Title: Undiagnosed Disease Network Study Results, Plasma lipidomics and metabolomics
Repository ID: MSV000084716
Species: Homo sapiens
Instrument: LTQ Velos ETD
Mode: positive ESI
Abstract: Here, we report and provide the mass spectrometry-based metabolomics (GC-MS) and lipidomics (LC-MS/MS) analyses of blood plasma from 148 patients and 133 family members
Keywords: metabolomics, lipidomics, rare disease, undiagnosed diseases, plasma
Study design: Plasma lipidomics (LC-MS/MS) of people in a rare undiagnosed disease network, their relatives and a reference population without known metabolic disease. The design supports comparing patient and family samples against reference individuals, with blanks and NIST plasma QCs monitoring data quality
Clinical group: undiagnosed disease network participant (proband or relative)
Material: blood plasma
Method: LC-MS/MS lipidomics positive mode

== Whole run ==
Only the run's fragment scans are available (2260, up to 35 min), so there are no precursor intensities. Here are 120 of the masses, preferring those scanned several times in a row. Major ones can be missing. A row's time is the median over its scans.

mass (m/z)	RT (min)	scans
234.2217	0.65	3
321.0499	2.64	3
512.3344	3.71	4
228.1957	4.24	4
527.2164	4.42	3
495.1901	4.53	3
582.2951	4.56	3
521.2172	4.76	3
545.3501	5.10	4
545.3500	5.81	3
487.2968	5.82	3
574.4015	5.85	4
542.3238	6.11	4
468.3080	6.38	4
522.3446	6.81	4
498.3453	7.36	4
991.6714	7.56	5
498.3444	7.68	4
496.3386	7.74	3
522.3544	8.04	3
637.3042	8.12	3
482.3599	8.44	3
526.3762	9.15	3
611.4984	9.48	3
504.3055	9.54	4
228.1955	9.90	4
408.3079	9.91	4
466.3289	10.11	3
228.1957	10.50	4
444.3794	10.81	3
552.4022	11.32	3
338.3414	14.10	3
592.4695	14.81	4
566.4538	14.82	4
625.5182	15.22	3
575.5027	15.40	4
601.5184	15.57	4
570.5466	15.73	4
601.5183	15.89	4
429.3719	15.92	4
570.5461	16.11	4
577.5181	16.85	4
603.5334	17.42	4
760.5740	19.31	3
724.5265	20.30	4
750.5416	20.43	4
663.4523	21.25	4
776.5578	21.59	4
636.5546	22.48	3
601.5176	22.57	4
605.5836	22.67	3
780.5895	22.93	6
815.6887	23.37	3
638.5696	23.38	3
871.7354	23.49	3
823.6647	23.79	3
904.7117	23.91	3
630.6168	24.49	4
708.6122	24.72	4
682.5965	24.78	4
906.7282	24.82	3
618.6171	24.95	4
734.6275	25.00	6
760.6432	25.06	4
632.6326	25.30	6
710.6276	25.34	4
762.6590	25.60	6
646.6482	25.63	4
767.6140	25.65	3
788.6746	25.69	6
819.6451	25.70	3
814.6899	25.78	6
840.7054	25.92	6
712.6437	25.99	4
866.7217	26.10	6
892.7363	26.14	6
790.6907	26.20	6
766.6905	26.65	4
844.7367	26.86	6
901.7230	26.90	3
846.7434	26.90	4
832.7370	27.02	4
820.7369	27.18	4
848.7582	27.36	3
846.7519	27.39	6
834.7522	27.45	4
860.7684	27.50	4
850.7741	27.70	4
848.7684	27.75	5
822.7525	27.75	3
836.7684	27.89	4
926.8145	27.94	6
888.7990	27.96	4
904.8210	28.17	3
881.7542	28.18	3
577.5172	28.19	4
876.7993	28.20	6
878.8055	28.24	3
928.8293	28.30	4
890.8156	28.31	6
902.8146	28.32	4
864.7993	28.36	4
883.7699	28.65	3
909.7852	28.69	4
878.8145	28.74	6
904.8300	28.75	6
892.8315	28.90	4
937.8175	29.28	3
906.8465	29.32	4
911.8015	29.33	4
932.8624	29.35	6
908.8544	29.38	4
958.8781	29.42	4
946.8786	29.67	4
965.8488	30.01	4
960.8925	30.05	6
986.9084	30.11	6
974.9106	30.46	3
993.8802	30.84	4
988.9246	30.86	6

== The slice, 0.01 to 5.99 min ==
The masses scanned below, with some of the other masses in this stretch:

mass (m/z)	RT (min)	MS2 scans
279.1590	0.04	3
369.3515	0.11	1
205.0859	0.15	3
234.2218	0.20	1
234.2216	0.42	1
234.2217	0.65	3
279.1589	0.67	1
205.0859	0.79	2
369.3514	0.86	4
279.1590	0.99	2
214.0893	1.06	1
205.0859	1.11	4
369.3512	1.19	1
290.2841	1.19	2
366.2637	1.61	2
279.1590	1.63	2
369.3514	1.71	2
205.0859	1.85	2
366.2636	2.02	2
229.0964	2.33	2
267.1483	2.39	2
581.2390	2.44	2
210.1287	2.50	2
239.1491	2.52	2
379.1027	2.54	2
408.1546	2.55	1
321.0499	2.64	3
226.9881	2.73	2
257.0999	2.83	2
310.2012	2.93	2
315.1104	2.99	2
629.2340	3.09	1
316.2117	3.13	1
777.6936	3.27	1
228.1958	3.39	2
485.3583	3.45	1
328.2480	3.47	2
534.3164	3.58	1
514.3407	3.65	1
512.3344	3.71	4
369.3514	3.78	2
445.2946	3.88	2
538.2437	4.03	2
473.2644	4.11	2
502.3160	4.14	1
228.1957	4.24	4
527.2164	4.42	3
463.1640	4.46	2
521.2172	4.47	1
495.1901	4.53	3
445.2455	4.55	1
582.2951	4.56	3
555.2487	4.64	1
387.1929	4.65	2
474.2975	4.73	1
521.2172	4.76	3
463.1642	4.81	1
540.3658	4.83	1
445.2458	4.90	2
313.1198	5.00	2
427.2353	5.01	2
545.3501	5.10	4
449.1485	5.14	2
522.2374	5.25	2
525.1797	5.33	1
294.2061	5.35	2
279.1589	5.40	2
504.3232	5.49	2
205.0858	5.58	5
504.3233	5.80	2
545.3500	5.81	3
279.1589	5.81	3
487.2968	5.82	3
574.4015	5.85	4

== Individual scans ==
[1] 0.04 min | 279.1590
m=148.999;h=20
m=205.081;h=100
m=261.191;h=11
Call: Best ion formula, uncertain: C16H23O4+. A better scan would help confirm this. Much of the strong signal is not assigned to this ion.

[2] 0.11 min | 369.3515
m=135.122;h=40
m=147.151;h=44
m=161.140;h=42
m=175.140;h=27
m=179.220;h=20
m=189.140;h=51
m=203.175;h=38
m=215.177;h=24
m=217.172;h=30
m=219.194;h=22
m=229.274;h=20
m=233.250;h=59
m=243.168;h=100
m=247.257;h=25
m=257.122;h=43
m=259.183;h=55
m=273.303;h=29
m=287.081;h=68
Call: Best ion formula, uncertain: C27H45+. A better scan would help confirm this. Much of the strong signal is not assigned to this ion.

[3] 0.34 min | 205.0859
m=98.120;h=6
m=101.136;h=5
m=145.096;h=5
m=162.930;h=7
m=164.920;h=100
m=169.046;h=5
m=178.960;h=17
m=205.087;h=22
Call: Likely inorganic or metal-containing ion. A better scan would help confirm this. Estimated probability 0.78.

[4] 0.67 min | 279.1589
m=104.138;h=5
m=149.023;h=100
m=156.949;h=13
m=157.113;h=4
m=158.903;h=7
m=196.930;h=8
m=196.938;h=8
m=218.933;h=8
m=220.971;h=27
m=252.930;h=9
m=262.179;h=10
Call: Ion C16H23O4+, likely [M+H]+ of C16H22O4; structure open. Estimated probability 0.91. Likely class: Benzene and substituted derivatives. A better scan would help confirm this.
Assigned peaks: 149.023 = C8H5O3+

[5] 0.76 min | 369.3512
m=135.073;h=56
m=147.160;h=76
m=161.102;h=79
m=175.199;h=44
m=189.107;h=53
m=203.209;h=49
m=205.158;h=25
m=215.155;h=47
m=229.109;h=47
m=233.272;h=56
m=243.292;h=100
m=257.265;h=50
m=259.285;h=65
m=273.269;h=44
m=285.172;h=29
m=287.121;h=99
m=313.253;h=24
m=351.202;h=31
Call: Ion formula C27H45+; adduct and structure open. A better scan would help confirm this. Much of the strong signal is not assigned to this ion.

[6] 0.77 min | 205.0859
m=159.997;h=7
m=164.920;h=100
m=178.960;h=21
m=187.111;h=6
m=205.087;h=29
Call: Likely inorganic or metal-containing ion. A better scan would help confirm this. Estimated probability 0.78.

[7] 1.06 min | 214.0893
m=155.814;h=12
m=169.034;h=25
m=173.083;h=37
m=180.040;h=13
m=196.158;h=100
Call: Best ion formula, uncertain: C10H16NO2S+. A better scan would help confirm this. Much of the strong signal is not assigned to this ion.

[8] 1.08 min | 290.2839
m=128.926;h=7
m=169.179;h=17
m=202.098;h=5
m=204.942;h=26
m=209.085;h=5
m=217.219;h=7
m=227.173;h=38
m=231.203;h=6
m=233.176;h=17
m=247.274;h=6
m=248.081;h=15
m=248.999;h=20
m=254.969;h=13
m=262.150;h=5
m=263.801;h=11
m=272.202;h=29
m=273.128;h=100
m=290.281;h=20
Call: Ion formula C20H36N+; adduct and structure open. A better scan would help confirm this. Much of the strong signal is not assigned to this ion.

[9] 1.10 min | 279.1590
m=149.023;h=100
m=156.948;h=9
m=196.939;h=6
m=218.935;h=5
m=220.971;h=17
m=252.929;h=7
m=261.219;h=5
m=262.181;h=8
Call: Ion C16H23O4+, likely [M+H]+ of C16H22O4; structure open. Estimated probability 0.93. Likely class: Benzene and substituted derivatives.
Assigned peaks: 149.023 = C8H5O3+

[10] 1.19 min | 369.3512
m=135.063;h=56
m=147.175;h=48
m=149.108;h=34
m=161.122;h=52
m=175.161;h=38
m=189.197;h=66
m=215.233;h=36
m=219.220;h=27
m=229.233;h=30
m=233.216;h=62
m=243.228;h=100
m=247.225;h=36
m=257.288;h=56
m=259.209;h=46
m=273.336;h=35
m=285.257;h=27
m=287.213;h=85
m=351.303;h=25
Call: Ion formula C27H45+; adduct and structure open. A better scan would help confirm this. Much of the strong signal is not assigned to this ion.

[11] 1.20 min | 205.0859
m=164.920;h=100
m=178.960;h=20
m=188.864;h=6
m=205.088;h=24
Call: Likely inorganic or metal-containing ion. A better scan would help confirm this. Estimated probability 0.78.

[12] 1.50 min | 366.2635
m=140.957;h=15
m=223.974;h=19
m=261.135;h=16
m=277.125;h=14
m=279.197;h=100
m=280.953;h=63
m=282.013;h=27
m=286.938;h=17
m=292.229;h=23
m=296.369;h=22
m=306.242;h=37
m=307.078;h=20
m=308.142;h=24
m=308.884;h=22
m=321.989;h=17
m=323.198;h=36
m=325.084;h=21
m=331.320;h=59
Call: Best ion formula, uncertain: C21H36NO4+. Much of the strong signal is not assigned to this ion.

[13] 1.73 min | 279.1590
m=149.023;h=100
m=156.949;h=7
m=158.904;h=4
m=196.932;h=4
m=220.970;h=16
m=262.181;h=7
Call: Ion C16H23O4+, likely [M+H]+ of C16H22O4; structure open. Estimated probability 0.95.
Assigned peaks: 149.023 = C8H5O3+

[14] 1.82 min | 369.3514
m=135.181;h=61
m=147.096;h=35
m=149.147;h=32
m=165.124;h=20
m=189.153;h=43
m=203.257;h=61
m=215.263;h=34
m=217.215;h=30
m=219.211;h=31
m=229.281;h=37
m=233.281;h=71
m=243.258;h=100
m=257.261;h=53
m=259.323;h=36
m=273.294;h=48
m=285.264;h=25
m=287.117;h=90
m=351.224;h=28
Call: Best ion formula, uncertain: C27H45+. A better scan would help confirm this. Much of the strong signal is not assigned to this ion.

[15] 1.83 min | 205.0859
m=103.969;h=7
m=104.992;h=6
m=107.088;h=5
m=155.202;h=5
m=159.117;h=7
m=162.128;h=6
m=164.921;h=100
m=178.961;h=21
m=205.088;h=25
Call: Likely inorganic or metal-containing ion. Estimated probability 0.80.

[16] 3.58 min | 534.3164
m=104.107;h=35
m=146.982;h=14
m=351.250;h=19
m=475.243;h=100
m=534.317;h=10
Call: Tentatively the lipid LPC 16:0;O (C24H50NO8P, [M+Na]+). Estimated probability 0.93.
Assigned peaks: 104.107 = C5H14NO+; 146.982 = C2H5NaO4P+; 351.250 = C19H36NaO4+; 475.243 = C21H41NaO8P+ (C3H9N lost); 534.317 = C24H50NNaO8P+ (precursor)

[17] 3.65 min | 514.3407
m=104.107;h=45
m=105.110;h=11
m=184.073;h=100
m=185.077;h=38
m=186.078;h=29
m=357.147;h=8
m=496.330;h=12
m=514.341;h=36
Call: Losses from the precursor: H2O to 496.330. Fragments with one fitting formula: 104.107 C5H14NO+. Often a marker: 104.107 (choline); isomers are possible. No confident formula. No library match.

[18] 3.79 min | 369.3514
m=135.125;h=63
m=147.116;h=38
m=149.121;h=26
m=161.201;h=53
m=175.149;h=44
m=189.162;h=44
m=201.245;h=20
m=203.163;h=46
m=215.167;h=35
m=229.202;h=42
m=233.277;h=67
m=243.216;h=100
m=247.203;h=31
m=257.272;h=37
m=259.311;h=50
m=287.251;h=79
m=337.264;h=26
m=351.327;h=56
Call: Ion formula C27H45+; adduct and structure open. A better scan would help confirm this. Much of the strong signal is not assigned to this ion.

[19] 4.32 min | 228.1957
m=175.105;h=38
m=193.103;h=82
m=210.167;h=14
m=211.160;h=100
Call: Best ion formula, uncertain: C13H26NO2+. Much of the strong signal is not assigned to this ion.

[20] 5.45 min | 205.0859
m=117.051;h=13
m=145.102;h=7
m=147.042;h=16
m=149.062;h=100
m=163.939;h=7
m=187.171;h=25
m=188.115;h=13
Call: Best ion formula, uncertain: C12H13O3+. A better scan would help confirm this. Much of the strong signal is not assigned to this ion.

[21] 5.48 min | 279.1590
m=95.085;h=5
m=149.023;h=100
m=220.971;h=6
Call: Ion C16H23O4+, likely [M+H]+ of C16H22O4; structure open. Estimated probability 0.96.
Assigned peaks: 95.085 = C7H11+; 149.023 = C8H5O3+

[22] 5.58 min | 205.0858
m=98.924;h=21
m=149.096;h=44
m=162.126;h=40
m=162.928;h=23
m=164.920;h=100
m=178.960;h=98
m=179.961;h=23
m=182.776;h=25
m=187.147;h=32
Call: Likely inorganic or metal-containing ion. Estimated probability 0.80.

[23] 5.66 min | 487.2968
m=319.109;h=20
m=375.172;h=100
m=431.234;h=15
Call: [M+H]+ of C29H43O4P; best candidate, uncertain: CC(C)(C)c1cc2c(c(C(C)(C)C)c1)OP(=O)(O)Oc1c(cc(C(C)(C)C)cc1C(C)(C)C)C2. Estimated probability 0.54. Likely class: Organic phosphoric acids and derivatives.
Structure candidates for C29H43O4P [M+H]+, most likely first: CC(C)(C)c1cc2c(c(C(C)(C)C)c1)OP(=O)(O)Oc1c(cc(C(C)(C)C)cc1C(C)(C)C)C2: 54%; CC(C)(C)c1ccc2c(C(C)(C)C)c1Cc1c(C(C)(C)C)ccc(c1C(C)(C)C)OP(=O)(O)O2: 4%; COP1(=O)Oc2c(cc(C(C)(C)C)cc2C(C)(C)C)-c2cc(C(C)(C)C)cc(C(C)(C)C)c2O1: 4%; CC(C)(C)c1cc2c(c(C(C)(C)C)c1)Cc1c(cc(C(C)(C)C)cc1C(C)(C)C)OP(=O)(O)O2: 4%; none of these: 34%
Assigned peaks: 319.109 = C17H20O4P+; 375.172 = C21H28O4P+; 431.234 = C25H36O4P+ (C4H8 lost)

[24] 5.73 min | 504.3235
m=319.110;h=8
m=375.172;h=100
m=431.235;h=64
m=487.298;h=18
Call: Appears at about the same time as scan 23, and together they fit one molecule, C29H43O4P, as [M+H]+ there and [M+NH4]+ here. The ion is then C29H47NO4P+.
Structure candidates for C29H43O4P [M+NH4]+, most likely first: CC(C)(C)c1cc2c(c(C(C)(C)C)c1)OP(=O)(O)Oc1c(cc(C(C)(C)C)cc1C(C)(C)C)C2: 47%; none of these: 53%
Assigned peaks: 319.110 = C17H20O4P+; 375.172 = C21H28O4P+; 431.235 = C25H36O4P+ (C4H11N lost); 487.298 = C29H44O4P+ (NH3 lost)

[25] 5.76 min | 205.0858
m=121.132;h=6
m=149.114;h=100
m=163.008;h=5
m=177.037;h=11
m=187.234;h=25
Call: Best ion formula, uncertain: C12H13O3+. A better scan would help confirm this. Much of the strong signal is not assigned to this ion.

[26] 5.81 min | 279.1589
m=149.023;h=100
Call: Ion C16H23O4+, likely [M+H]+ of C16H22O4; structure open. A better scan would help confirm this. Estimated probability 0.85.
Structure candidates for C16H22O4 [M+H]+, most likely first: Dibutyl phthalate, CCCCOC(=O)c1ccccc1C(=O)OCCCC: 27%; Octyl hydrogen phthalate, CCCCCCCCOC(=O)c1ccccc1C(=O)O: 8%; Diisobutyl phthalate, CC(C)COC(=O)c1ccccc1C(=O)OCC(C)C: 7%; MEHP, CCCCC(CC)COC(=O)c1ccccc1C(=O)O: 7%; none of these: 51%
Assigned peaks: 149.023 = C8H5O3+

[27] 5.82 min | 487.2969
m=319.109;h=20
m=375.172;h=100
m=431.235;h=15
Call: [M+H]+ of C29H43O4P; best candidate, uncertain: CC(C)(C)c1cc2c(c(C(C)(C)C)c1)OP(=O)(O)Oc1c(cc(C(C)(C)C)cc1C(C)(C)C)C2. Estimated probability 0.54.
Structure candidates for C29H43O4P [M+H]+, most likely first: CC(C)(C)c1cc2c(c(C(C)(C)C)c1)OP(=O)(O)Oc1c(cc(C(C)(C)C)cc1C(C)(C)C)C2: 54%; CC(C)(C)c1ccc2c(C(C)(C)C)c1Cc1c(C(C)(C)C)ccc(c1C(C)(C)C)OP(=O)(O)O2: 4%; COP1(=O)Oc2c(cc(C(C)(C)C)cc2C(C)(C)C)-c2cc(C(C)(C)C)cc(C(C)(C)C)c2O1: 4%; CC(C)(C)c1cc2c(c(C(C)(C)C)c1)Cc1c(cc(C(C)(C)C)cc1C(C)(C)C)OP(=O)(O)O2: 4%; none of these: 34%
Assigned peaks: 319.109 = C17H20O4P+; 375.172 = C21H28O4P+; 431.235 = C25H36O4P+ (C4H8 lost)

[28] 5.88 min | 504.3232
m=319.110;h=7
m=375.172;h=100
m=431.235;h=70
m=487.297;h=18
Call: This mass peaks at the same time as that of scan 23, and the two masses fit one molecule, C29H43O4P, as [M+H]+ there and [M+NH4]+ here. The ion is then C29H47NO4P+.
Structure candidates for C29H43O4P [M+NH4]+, most likely first: CC(C)(C)c1cc2c(c(C(C)(C)C)c1)OP(=O)(O)Oc1c(cc(C(C)(C)C)cc1C(C)(C)C)C2: 47%; none of these: 53%
Assigned peaks: 319.110 = C17H20O4P+; 375.172 = C21H28O4P+; 431.235 = C25H36O4P+ (C4H11N lost); 487.297 = C29H44O4P+ (NH3 lost)

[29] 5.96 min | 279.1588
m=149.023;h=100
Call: Ion C16H23O4+, likely [M+H]+ of C16H22O4; structure open. Estimated probability 0.90. Likely class: Benzene and substituted derivatives.
Assigned peaks: 149.023 = C8H5O3+

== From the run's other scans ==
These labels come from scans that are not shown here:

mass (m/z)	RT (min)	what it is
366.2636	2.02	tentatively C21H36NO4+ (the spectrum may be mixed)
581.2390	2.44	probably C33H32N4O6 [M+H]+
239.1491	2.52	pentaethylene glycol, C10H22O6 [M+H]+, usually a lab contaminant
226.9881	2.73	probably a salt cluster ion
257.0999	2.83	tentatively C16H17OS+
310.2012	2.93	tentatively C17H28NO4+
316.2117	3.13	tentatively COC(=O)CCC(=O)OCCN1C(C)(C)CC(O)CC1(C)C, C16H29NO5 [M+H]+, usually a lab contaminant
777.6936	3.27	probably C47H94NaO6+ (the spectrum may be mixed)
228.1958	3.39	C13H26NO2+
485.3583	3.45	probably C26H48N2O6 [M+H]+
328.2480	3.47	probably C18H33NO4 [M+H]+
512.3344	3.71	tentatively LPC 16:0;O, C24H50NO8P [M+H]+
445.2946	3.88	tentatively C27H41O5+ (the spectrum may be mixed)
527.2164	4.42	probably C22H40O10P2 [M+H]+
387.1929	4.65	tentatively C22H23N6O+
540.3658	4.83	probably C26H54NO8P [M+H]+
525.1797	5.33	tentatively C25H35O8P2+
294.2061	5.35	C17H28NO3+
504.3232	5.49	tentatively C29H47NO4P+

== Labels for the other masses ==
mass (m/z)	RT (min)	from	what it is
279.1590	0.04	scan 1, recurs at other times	tentatively C16H23O4+ (the spectrum may be mixed) (perhaps background, or a peak's tail)
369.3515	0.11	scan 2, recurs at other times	tentatively C27H45+ (the spectrum may be mixed) (perhaps background, or a peak's tail)
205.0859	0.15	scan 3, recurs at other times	probably an inorganic or metal-containing ion (perhaps background, or a peak's tail)
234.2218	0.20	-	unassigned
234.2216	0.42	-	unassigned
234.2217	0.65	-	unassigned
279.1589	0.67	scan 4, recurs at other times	probably C16H22O4 [M+H]+ (perhaps background, or a peak's tail)
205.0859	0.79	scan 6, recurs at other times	probably an inorganic or metal-containing ion (perhaps background, or a peak's tail)
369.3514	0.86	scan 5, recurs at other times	probably C27H45+ (the spectrum may be mixed) (perhaps background, or a peak's tail)
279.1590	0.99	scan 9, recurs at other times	probably C16H22O4 [M+H]+ (perhaps background, or a peak's tail)
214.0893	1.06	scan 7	tentatively C10H16NO2S+ (the spectrum may be mixed)
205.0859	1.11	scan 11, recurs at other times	probably an inorganic or metal-containing ion (perhaps background, or a peak's tail)
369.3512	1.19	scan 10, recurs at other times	probably C27H45+ (the spectrum may be mixed) (perhaps background, or a peak's tail)
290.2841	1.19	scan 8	probably C20H36N+ (the spectrum may be mixed)
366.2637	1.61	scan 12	tentatively C21H36NO4+ (the spectrum may be mixed)
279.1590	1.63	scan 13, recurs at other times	probably C16H22O4 [M+H]+ (perhaps background, or a peak's tail)
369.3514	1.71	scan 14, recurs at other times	tentatively C27H45+ (the spectrum may be mixed) (perhaps background, or a peak's tail)
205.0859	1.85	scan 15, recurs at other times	probably an inorganic or metal-containing ion (perhaps background, or a peak's tail)
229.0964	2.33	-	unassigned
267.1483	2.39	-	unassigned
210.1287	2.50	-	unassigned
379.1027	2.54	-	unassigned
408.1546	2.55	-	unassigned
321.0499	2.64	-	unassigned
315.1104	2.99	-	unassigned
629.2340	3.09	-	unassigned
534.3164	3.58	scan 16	tentatively LPC 16:0;O, C24H50NO8P [M+Na]+
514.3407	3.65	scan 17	unassigned
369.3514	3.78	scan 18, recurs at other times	probably C27H45+ (the spectrum may be mixed) (perhaps background, or a peak's tail)
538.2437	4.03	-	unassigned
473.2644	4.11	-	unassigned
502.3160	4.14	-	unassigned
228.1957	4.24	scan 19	tentatively C13H26NO2+ (the spectrum may be mixed)
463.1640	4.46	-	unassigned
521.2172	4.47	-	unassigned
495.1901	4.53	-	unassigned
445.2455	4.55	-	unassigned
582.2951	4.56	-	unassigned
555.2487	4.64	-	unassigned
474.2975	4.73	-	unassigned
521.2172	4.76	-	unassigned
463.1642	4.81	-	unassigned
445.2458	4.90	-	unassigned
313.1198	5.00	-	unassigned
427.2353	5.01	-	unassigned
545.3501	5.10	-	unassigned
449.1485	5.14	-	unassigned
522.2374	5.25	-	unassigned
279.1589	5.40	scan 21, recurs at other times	probably C16H22O4 [M+H]+ (perhaps background, or a peak's tail)
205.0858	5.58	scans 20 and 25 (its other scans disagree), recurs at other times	tentatively C12H13O3+ (the spectrum may be mixed) (perhaps background, or a peak's tail)
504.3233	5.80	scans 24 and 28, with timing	probably [M+NH4]+ of the molecule that gives 487.2968 (C29H43O4P), usually a lab contaminant
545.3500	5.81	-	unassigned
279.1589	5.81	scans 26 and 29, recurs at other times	probably C16H22O4 [M+H]+ (perhaps background, or a peak's tail)
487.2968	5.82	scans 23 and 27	tentatively CC(C)(C)c1cc2c(c(C(C)(C)C)c1)OP(=O)(O)Oc1c(cc(C(C)(C)C)cc1C(C)(C)C)C2, C29H43O4P [M+H]+, usually a lab contaminant
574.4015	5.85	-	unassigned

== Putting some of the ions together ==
- At 5.82 min, 2 masses probably come from one molecule, tentatively CC(C)(C)c1cc2c(c(C(C)(C)C)c1)OP(=O)(O)Oc1c(cc(C(C)(C)C)cc1C(C)(C)C)C2 (C29H43O4P), usually a lab contaminant: 487.2968 [M+H]+ and 504.3233 [M+NH4]+.